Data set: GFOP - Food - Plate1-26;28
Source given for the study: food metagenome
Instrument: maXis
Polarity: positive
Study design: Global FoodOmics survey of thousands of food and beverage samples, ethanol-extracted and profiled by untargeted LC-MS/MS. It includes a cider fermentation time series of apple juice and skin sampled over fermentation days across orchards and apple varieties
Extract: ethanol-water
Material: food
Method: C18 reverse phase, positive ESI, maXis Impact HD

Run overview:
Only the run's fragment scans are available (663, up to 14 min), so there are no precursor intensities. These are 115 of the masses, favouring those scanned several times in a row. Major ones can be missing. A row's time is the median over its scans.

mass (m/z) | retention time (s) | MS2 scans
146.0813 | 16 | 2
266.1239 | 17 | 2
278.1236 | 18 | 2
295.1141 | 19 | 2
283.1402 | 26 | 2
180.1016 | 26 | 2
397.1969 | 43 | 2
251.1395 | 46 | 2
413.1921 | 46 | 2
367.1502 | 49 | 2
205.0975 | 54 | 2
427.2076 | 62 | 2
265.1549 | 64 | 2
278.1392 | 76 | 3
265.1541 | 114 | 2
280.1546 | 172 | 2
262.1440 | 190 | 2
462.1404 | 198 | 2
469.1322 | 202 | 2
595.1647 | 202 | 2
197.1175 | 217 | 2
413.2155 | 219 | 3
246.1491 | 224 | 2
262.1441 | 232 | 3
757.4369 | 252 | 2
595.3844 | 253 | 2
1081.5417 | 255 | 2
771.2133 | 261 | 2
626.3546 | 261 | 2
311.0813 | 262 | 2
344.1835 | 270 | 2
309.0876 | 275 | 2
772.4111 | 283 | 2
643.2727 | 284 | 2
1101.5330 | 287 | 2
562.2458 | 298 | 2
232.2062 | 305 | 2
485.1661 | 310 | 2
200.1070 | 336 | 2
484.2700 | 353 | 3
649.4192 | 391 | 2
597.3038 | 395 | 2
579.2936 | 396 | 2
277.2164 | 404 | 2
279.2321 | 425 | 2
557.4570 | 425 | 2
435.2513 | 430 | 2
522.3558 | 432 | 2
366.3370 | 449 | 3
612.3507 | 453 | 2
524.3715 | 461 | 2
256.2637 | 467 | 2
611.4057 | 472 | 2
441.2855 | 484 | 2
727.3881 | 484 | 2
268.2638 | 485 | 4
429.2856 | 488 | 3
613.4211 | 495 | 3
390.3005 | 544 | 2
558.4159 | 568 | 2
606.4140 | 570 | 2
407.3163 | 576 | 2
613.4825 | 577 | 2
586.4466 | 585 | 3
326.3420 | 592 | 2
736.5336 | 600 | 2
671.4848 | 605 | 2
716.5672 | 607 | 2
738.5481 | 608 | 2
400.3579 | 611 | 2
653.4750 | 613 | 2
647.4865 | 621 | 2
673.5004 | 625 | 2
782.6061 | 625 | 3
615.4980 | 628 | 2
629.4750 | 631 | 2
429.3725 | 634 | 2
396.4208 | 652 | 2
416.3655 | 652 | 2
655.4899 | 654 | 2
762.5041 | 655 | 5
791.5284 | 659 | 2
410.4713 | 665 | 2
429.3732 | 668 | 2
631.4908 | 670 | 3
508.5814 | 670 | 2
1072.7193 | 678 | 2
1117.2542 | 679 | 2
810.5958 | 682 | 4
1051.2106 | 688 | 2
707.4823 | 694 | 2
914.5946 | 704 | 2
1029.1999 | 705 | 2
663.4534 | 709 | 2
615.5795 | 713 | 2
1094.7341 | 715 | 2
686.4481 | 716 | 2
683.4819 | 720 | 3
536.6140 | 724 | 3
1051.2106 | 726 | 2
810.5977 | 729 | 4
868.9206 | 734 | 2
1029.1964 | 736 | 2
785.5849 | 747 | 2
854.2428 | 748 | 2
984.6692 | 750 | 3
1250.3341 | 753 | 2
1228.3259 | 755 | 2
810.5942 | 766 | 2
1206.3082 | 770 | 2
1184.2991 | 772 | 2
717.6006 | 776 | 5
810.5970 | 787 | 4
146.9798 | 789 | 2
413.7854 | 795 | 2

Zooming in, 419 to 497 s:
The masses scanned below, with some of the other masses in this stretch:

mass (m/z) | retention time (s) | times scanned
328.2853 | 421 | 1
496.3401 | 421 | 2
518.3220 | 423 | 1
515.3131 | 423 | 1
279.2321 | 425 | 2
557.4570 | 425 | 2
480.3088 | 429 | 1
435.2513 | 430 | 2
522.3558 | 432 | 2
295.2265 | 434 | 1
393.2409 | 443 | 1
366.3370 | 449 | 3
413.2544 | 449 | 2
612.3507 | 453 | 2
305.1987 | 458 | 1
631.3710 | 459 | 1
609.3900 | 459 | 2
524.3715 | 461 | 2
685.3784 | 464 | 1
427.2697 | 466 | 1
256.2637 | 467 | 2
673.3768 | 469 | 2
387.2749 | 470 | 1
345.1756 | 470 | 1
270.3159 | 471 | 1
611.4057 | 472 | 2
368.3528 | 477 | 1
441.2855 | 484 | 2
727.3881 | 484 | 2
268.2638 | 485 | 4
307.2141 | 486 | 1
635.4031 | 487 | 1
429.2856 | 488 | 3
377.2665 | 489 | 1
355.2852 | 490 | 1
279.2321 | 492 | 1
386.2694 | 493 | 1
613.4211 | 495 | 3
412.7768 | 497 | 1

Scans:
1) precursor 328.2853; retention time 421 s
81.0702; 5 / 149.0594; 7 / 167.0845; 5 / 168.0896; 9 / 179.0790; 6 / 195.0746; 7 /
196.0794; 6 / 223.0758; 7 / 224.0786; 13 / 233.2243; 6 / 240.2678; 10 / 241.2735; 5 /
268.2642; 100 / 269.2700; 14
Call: Likely formula C19H37NO3 ([M+H]+, ion C19H38NO3+). This scan alone may not settle the call.
Peaks:
81.0702 = C6H9+
240.2678 = C16H34N+ loss of C3H4O3
268.2642 = C17H34NO+ loss of C2H4O2

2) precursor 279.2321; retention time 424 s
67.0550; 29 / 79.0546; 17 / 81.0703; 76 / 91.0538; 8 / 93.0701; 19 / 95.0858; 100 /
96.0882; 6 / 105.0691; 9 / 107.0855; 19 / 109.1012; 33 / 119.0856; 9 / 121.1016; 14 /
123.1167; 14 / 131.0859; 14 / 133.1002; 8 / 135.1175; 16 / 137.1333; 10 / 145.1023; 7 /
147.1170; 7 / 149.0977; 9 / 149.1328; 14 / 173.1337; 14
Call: Ion formula C18H31O2+; adduct and structure open. Class: Fatty Acyls.
Peaks:
67.0550 = C5H7+
79.0546 = C6H7+
81.0703 = C6H9+
91.0538 = C7H7+
93.0701 = C7H9+
95.0858 = C7H11+
105.0691 = C8H9+
107.0855 = C8H11+
109.1012 = C8H13+
119.0856 = C9H11+
121.1016 = C9H13+
123.1167 = C9H15+
131.0859 = C10H11+
135.1175 = C10H15+
137.1333 = C10H17+
147.1170 = C11H15+
149.1328 = C11H17+

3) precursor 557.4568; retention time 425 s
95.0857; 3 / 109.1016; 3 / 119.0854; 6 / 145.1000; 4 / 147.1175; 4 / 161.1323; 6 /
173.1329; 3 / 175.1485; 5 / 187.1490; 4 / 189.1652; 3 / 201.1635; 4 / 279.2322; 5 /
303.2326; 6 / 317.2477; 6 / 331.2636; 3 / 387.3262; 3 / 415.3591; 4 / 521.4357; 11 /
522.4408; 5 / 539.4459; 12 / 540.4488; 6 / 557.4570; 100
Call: Ion formula probably C36H61O4+.
Peaks:
95.0857 = C7H11+
109.1016 = C8H13+
119.0854 = C9H11+
147.1175 = C11H15+
161.1323 = C12H17+
173.1329 = C13H17+
175.1485 = C13H19+
187.1490 = C14H19+
201.1635 = C15H21+
279.2322 = C18H31O2+
303.2326 = C20H31O2+
317.2477 = C21H33O2+
331.2636 = C22H35O2+
387.3262 = C26H43O2+
415.3591 = C28H47O2+
521.4357 = C36H57O2+ loss of 2 H2O
539.4459 = C36H59O3+ loss of H2O
557.4570 = precursor

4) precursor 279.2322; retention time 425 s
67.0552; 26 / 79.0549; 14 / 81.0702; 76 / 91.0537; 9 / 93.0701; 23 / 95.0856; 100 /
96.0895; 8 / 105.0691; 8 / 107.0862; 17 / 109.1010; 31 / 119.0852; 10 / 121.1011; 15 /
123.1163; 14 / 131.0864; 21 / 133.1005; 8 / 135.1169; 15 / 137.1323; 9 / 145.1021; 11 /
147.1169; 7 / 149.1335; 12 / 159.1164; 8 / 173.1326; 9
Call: Likely the lipid FA 18:3 (C18H30O2, [M+H]+).
Peaks:
67.0552 = C5H7+
79.0549 = C6H7+
81.0702 = C6H9+
91.0537 = C7H7+
93.0701 = C7H9+
95.0856 = C7H11+
105.0691 = C8H9+
107.0862 = C8H11+
109.1010 = C8H13+
119.0852 = C9H11+
121.1011 = C9H13+
123.1163 = C9H15+
131.0864 = C10H11+
133.1005 = C10H13+
135.1169 = C10H15+
137.1323 = C10H17+
145.1021 = C11H13+
147.1169 = C11H15+
149.1335 = C11H17+

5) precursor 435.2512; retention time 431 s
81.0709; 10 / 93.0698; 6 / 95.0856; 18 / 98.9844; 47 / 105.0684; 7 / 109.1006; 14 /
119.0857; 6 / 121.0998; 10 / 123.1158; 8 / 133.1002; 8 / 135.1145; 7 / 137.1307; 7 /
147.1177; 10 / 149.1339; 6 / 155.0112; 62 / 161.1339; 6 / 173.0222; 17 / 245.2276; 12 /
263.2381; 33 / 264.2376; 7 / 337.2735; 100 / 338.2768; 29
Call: A weak lead: LPA 18:2, C21H39O7P, [M+H]+.
Peaks:
81.0709 = C6H9+
93.0698 = C7H9+
95.0856 = C7H11+
98.9844 = H4O4P+
109.1006 = C8H13+
119.0857 = C9H11+
147.1177 = C11H15+
155.0112 = C3H8O5P+
245.2276 = C18H29+
263.2381 = C18H31O+
337.2735 = C21H37O3+ loss of H3PO4

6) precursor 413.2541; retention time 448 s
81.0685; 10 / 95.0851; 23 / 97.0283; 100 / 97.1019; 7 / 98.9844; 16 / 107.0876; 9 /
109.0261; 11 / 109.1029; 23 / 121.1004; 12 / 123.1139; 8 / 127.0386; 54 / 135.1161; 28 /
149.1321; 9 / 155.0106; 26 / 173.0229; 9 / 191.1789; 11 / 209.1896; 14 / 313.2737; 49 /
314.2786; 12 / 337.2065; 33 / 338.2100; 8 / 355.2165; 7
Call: Small ions: 149.1321 C11H17+, 97.1019 C7H13+, 97.0283 C5H5O2+, 95.0851 C7H11+. Ranked ion formulas (unconfirmed): C22H37O7+ 0.37. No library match.

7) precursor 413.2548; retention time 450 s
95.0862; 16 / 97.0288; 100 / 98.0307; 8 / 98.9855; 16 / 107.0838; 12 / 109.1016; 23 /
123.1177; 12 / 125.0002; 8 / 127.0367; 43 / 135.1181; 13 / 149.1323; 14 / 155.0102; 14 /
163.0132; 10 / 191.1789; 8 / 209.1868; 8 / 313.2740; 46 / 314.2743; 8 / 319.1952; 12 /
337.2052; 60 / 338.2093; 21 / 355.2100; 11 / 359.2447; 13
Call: Small ions: 149.1323 C11H17+, 109.1016 C8H13+, 97.0288 C5H5O2+, 95.0862 C7H11+. Formula: undetermined. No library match.

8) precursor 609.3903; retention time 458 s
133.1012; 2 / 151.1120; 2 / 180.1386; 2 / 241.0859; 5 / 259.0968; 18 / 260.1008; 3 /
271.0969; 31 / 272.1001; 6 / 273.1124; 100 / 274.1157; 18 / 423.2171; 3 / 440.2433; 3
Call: Tentatively COc1cc(CNC(=O)CCCCC=CC(C)C)cc(-c2cc(CNC(=O)CCCCC=CC(C)C)cc(OC)c2O)c1O (C36H52N2O6, [M+H]+).
Candidates for C36H52N2O6 [M+H]+, with the chance of each:
COc1cc(CNC(=O)CCCCC=CC(C)C)cc(-c2cc(CNC(=O)CCCCC=CC(C)C)cc(OC)c2O)c1O: 0.54
COc1c(O)ccc(CNC(=O)CCCCC=CC(C)C)c1-c1c(CNC(=O)CCCCC=CC(C)C)ccc(O)c1OC: 0.06
COc1cc(CNC(=O)CCCCC=CC(C)C)cc(-c2c(CNC(=O)CCCCC=CC(C)C)ccc(O)c2OC)c1O: 0.06
COc1cc(CNC(=O)CCCCC=CC(C)C)ccc1Oc1cc(CNC(=O)CCCCC=CC(C)C)cc(OC)c1O: 0.05
not listed: 0.29
Peaks:
241.0859 = C15H13O3+
259.0968 = C15H15O4+
271.0969 = C16H15O4+
273.1124 = C16H17O4+

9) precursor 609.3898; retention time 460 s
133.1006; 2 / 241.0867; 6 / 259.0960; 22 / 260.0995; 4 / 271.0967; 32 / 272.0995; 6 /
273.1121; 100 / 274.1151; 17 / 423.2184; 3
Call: Tentatively COc1cc(CNC(=O)CCCCC=CC(C)C)cc(-c2cc(CNC(=O)CCCCC=CC(C)C)cc(OC)c2O)c1O (C36H52N2O6, [M+H]+).
Candidates for C36H52N2O6 [M+H]+, with the chance of each:
COc1cc(CNC(=O)CCCCC=CC(C)C)cc(-c2cc(CNC(=O)CCCCC=CC(C)C)cc(OC)c2O)c1O: 0.54
COc1c(O)ccc(CNC(=O)CCCCC=CC(C)C)c1-c1c(CNC(=O)CCCCC=CC(C)C)ccc(O)c1OC: 0.06
COc1cc(CNC(=O)CCCCC=CC(C)C)cc(-c2c(CNC(=O)CCCCC=CC(C)C)ccc(O)c2OC)c1O: 0.06
COc1cc(CNC(=O)CCCCC=CC(C)C)ccc1Oc1cc(CNC(=O)CCCCC=CC(C)C)cc(OC)c1O: 0.05
not listed: 0.29
Peaks:
241.0867 = C15H13O3+
259.0960 = C15H15O4+
271.0967 = C16H15O4+
273.1121 = C16H17O4+

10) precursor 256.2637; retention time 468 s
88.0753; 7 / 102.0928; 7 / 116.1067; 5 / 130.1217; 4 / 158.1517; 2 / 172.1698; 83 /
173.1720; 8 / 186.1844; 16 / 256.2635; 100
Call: Ion formula probably C16H34NO+. Possibly formed in the source.
Peaks:
88.0753 = C4H10NO+
116.1067 = C6H14NO+
172.1698 = C10H22NO+ loss of C6H12
186.1844 = C11H24NO+ loss of C5H10
256.2635 = precursor

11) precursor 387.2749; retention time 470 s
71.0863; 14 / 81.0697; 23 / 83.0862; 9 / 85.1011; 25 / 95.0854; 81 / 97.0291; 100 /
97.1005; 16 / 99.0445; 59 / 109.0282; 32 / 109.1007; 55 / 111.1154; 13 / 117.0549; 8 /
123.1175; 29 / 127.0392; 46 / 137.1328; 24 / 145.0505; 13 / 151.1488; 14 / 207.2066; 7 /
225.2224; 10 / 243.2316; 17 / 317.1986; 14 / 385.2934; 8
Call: Ion formula C21H39O6+; adduct and structure open.
Peaks:
71.0863 = C5H11+
81.0697 = C6H9+
83.0862 = C6H11+
85.1011 = C6H13+
95.0854 = C7H11+
97.0291 = C5H5O2+
97.1005 = C7H13+
99.0445 = C5H7O2+
109.0282 = C6H5O2+
109.1007 = C8H13+
117.0549 = C5H9O3+
123.1175 = C9H15+
127.0392 = C6H7O3+
137.1328 = C10H17+
145.0505 = C6H9O4+
151.1488 = C11H19+
225.2224 = C15H29O+
243.2316 = C15H31O2+

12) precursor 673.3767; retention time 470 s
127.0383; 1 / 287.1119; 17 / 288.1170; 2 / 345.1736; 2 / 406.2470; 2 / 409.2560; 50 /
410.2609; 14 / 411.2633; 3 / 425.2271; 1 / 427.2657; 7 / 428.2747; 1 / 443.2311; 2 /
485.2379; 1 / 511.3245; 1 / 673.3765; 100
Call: Likely formula C32H58O13 ([M+Na]+, ion C32H58NaO13+).
Peaks:
287.1119 = C13H19O7+
409.2560 = C21H38NaO6+
427.2657 = C21H40NaO7+
673.3765 = precursor

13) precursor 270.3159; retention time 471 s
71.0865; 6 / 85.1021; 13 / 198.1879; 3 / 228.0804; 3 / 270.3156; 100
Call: Ion formula C18H40N+; adduct and structure open. Class: Organonitrogen compounds.
Peaks:
71.0865 = C5H11+
85.1021 = C6H13+
270.3156 = precursor

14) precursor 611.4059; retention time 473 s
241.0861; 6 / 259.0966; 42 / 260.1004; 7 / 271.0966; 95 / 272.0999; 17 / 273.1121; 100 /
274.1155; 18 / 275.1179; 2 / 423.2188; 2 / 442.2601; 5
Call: Likely 6'',7''-dihydro-5',5'''-dicapsaicin, COc1cc(CNC(=O)CCCCC=CC(C)C)cc(-c2cc(CNC(=O)CCCCCCC(C)C)cc(OC)c2O)c1O (C36H54N2O6, [M+H]+). Class: Benzene and substituted derivatives.
Candidates for C36H54N2O6 [M+H]+, with the chance of each:
6'',7''-dihydro-5',5'''-dicapsaicin, COc1cc(CNC(=O)CCCCC=CC(C)C)cc(-c2cc(CNC(=O)CCCCCCC(C)C)cc(OC)c2O)c1O: 0.72
not listed: 0.28
Peaks:
241.0861 = C15H13O3+
259.0966 = C15H15O4+
271.0966 = C16H15O4+
273.1121 = C16H17O4+
442.2601 = C26H36NO5+

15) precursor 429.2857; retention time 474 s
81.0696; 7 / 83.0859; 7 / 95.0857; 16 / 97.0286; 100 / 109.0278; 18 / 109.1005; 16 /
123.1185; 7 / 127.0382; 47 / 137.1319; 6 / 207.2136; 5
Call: Small ions: 137.1319 C10H17+, 97.0286 C5H5O2+, 95.0857 C7H11+, 83.0859 C6H11+, 81.0696 C6H9+. Ranked ion formulas (unconfirmed): C24H37N4O3+ 0.16. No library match.

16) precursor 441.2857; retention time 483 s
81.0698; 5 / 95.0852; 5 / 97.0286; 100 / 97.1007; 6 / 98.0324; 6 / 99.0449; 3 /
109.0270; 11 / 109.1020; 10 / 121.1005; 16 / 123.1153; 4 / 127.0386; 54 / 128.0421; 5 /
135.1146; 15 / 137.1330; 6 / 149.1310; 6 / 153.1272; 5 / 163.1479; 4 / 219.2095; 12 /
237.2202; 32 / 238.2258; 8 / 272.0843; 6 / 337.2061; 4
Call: Small ions: 153.1272 C10H17O+, 137.1330 C10H17+, 97.1007 C7H13+, 97.0286 C5H5O2+, 95.0852 C7H11+. Formula: undetermined. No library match.

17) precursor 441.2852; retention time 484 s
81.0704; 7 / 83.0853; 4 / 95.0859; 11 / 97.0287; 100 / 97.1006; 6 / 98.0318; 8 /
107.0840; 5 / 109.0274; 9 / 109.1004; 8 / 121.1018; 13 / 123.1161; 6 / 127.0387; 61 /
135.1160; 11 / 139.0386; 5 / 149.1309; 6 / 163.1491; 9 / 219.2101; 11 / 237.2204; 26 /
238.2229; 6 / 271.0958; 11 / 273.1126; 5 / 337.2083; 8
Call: Small ions: 121.1018 C9H13+, 97.1006 C7H13+, 97.0287 C5H5O2+, 95.0859 C7H11+, 81.0704 C6H9+. Formula: undetermined. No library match.

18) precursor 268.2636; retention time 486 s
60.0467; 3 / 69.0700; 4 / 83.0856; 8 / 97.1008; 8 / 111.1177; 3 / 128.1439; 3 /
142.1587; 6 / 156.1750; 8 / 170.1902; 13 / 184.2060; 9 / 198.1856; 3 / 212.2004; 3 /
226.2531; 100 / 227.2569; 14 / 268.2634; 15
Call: Ion formula C17H34NO+; adduct and structure open.
Candidates for C17H33NO [M+H]+, with the chance of each:
CCCCC=CCCCCCCCCCNC(C)=O (in silico): 0.10
not listed: 0.90
Peaks:
83.0856 = C6H11+
97.1008 = C7H13+
142.1587 = C9H20N+
156.1750 = C10H22N+
170.1902 = C11H24N+ loss of C6H10O
184.2060 = C12H26N+ loss of C5H8O
226.2531 = C15H32N+ loss of C2H2O
268.2634 = precursor

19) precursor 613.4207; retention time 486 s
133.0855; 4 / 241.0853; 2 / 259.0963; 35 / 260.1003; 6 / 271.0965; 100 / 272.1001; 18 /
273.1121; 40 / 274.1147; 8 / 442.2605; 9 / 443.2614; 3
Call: Likely formula C36H56N2O6 ([M+H]+, ion C36H57N2O6+). Class: Benzene and substituted derivatives.
Candidates for C36H56N2O6 [M+H]+, with the chance of each:
COc1cc(CNC(=O)CCCCCCC(C)C)cc(-c2cc(CNC(=O)CCCCCCC(C)C)cc(OC)c2O)c1O (in silico): 0.20
not listed: 0.80
Peaks:
259.0963 = C15H15O4+
271.0965 = C16H15O4+
273.1121 = C16H17O4+
442.2605 = C26H36NO5+

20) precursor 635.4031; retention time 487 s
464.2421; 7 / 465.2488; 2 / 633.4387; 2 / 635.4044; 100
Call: Ion formula C36H56N2NaO6+; adduct and structure open.
Peaks:
464.2421 = C26H35NNaO5+
465.2488 = C26H36NNaO5+•
635.4044 = precursor

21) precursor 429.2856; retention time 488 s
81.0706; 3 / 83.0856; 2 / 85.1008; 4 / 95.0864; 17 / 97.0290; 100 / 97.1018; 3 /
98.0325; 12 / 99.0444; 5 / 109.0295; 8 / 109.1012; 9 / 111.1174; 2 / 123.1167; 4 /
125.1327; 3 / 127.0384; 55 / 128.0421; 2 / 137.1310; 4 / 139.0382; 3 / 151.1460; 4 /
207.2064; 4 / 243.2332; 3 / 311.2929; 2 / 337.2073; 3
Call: Small ions: 109.1012 C8H13+, 99.0444 C5H7O2+, 97.0290 C5H5O2+. Formula: undetermined. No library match.

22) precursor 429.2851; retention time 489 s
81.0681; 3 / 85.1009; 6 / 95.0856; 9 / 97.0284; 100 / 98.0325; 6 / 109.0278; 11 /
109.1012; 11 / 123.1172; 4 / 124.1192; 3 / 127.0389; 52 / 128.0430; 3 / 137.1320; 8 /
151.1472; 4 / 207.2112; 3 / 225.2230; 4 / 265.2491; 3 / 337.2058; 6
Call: Small ions: 137.1320 C10H17+, 127.0389 C6H7O3+, 109.1012 C8H13+, 97.0284 C5H5O2+, 95.0856 C7H11+, 85.1009 C6H13+. Formula: undetermined. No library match.

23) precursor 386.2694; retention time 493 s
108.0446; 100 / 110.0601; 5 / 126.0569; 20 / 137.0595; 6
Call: Ion formula probably C24H36NO3+.
Candidates for C24H35NO3 [M+H]+, with the chance of each:
CC12CCC(O)CC1CCC1C2CCC2(C)C(O)(c3cccnc3)CCC12O: 0.12
[hydroxy(pyridin-3-yl)methyl] octadeca-9,12,15-trienoate, CCC=CCC=CCC=CCCCCCCCC(=O)OC(O)c1cccnc1: 0.05
Cc1c(O)c(=O)ccn1CCCCc1cc(C(C)(C)C)c(O)c(C(C)(C)C)c1: 0.05
not listed: 0.78
Peaks:
108.0446 = C6H6NO+
110.0601 = C6H8NO+
137.0595 = C8H9O2+

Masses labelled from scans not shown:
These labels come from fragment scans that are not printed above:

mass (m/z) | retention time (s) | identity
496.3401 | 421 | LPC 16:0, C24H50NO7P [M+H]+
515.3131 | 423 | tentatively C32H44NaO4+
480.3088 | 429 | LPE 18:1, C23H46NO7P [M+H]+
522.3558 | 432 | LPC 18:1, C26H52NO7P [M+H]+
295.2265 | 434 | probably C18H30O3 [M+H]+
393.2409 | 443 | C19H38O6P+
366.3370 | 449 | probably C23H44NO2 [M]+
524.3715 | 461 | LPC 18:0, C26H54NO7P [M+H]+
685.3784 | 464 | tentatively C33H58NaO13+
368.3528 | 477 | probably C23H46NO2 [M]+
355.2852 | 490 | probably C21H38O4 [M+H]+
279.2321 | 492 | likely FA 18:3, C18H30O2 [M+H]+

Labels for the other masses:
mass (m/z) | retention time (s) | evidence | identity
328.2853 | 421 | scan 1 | probably C19H37NO3 [M+H]+
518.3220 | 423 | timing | probably [M+Na]+ of the molecule that gives 496.3401 (LPC 16:0)
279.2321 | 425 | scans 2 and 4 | likely FA 18:3, C18H30O2 [M+H]+
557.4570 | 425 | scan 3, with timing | probably [2M+H]+ of the molecule that gives 279.2321 (likely FA 18:3)
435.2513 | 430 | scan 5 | tentatively LPA 18:2, C21H39O7P [M+H]+
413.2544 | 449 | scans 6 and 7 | not assigned
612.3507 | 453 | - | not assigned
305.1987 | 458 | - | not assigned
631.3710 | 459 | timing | probably [M+Na]+ of the molecule that gives 609.3900 (C36H52N2O6)
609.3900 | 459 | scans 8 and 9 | tentatively COc1cc(CNC(=O)CCCCC=CC(C)C)cc(-c2cc(CNC(=O)CCCCC=CC(C)C)cc(OC)c2O)c1O, C36H52N2O6 [M+H]+
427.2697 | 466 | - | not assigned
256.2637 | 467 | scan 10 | tentatively C16H34NO+
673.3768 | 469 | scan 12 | probably C32H58O13 [M+Na]+
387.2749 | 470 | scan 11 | C21H39O6+
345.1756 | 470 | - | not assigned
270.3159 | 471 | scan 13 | C18H40N+
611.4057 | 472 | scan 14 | likely 6'',7''-dihydro-5',5'''-dicapsaicin, C36H54N2O6 [M+H]+
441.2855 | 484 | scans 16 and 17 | not assigned
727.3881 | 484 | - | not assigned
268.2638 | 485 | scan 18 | C17H34NO+
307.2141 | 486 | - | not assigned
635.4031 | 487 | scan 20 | C36H56N2NaO6+
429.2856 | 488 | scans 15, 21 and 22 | not assigned
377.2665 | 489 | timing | probably [M+Na]+ of the molecule that gives 355.2852 (C21H38O4)
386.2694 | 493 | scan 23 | tentatively C24H36NO3+
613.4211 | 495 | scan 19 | probably C36H56N2O6 [M+H]+
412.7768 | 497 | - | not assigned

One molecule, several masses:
- At 421 s, 2 masses probably come from one molecule, LPC 16:0 (C24H50NO7P): 496.3401 [M+H]+ and 518.3220 [M+Na]+.
- At 425 s, 2 masses probably come from one molecule, likely FA 18:3 (C18H30O2): 279.2321 [M+H]+ and 557.4570 [2M+H]+.
- At 459 s, 2 masses probably come from one molecule, tentatively COc1cc(CNC(=O)CCCCC=CC(C)C)cc(-c2cc(CNC(=O)CCCCC=CC(C)C)cc(OC)c2O)c1O (C36H52N2O6): 609.3900 [M+H]+ and 631.3710 [M+Na]+.
- At 490 s, 2 masses probably come from one molecule, C21H38O4: 355.2852 [M+H]+ and 377.2665 [M+Na]+.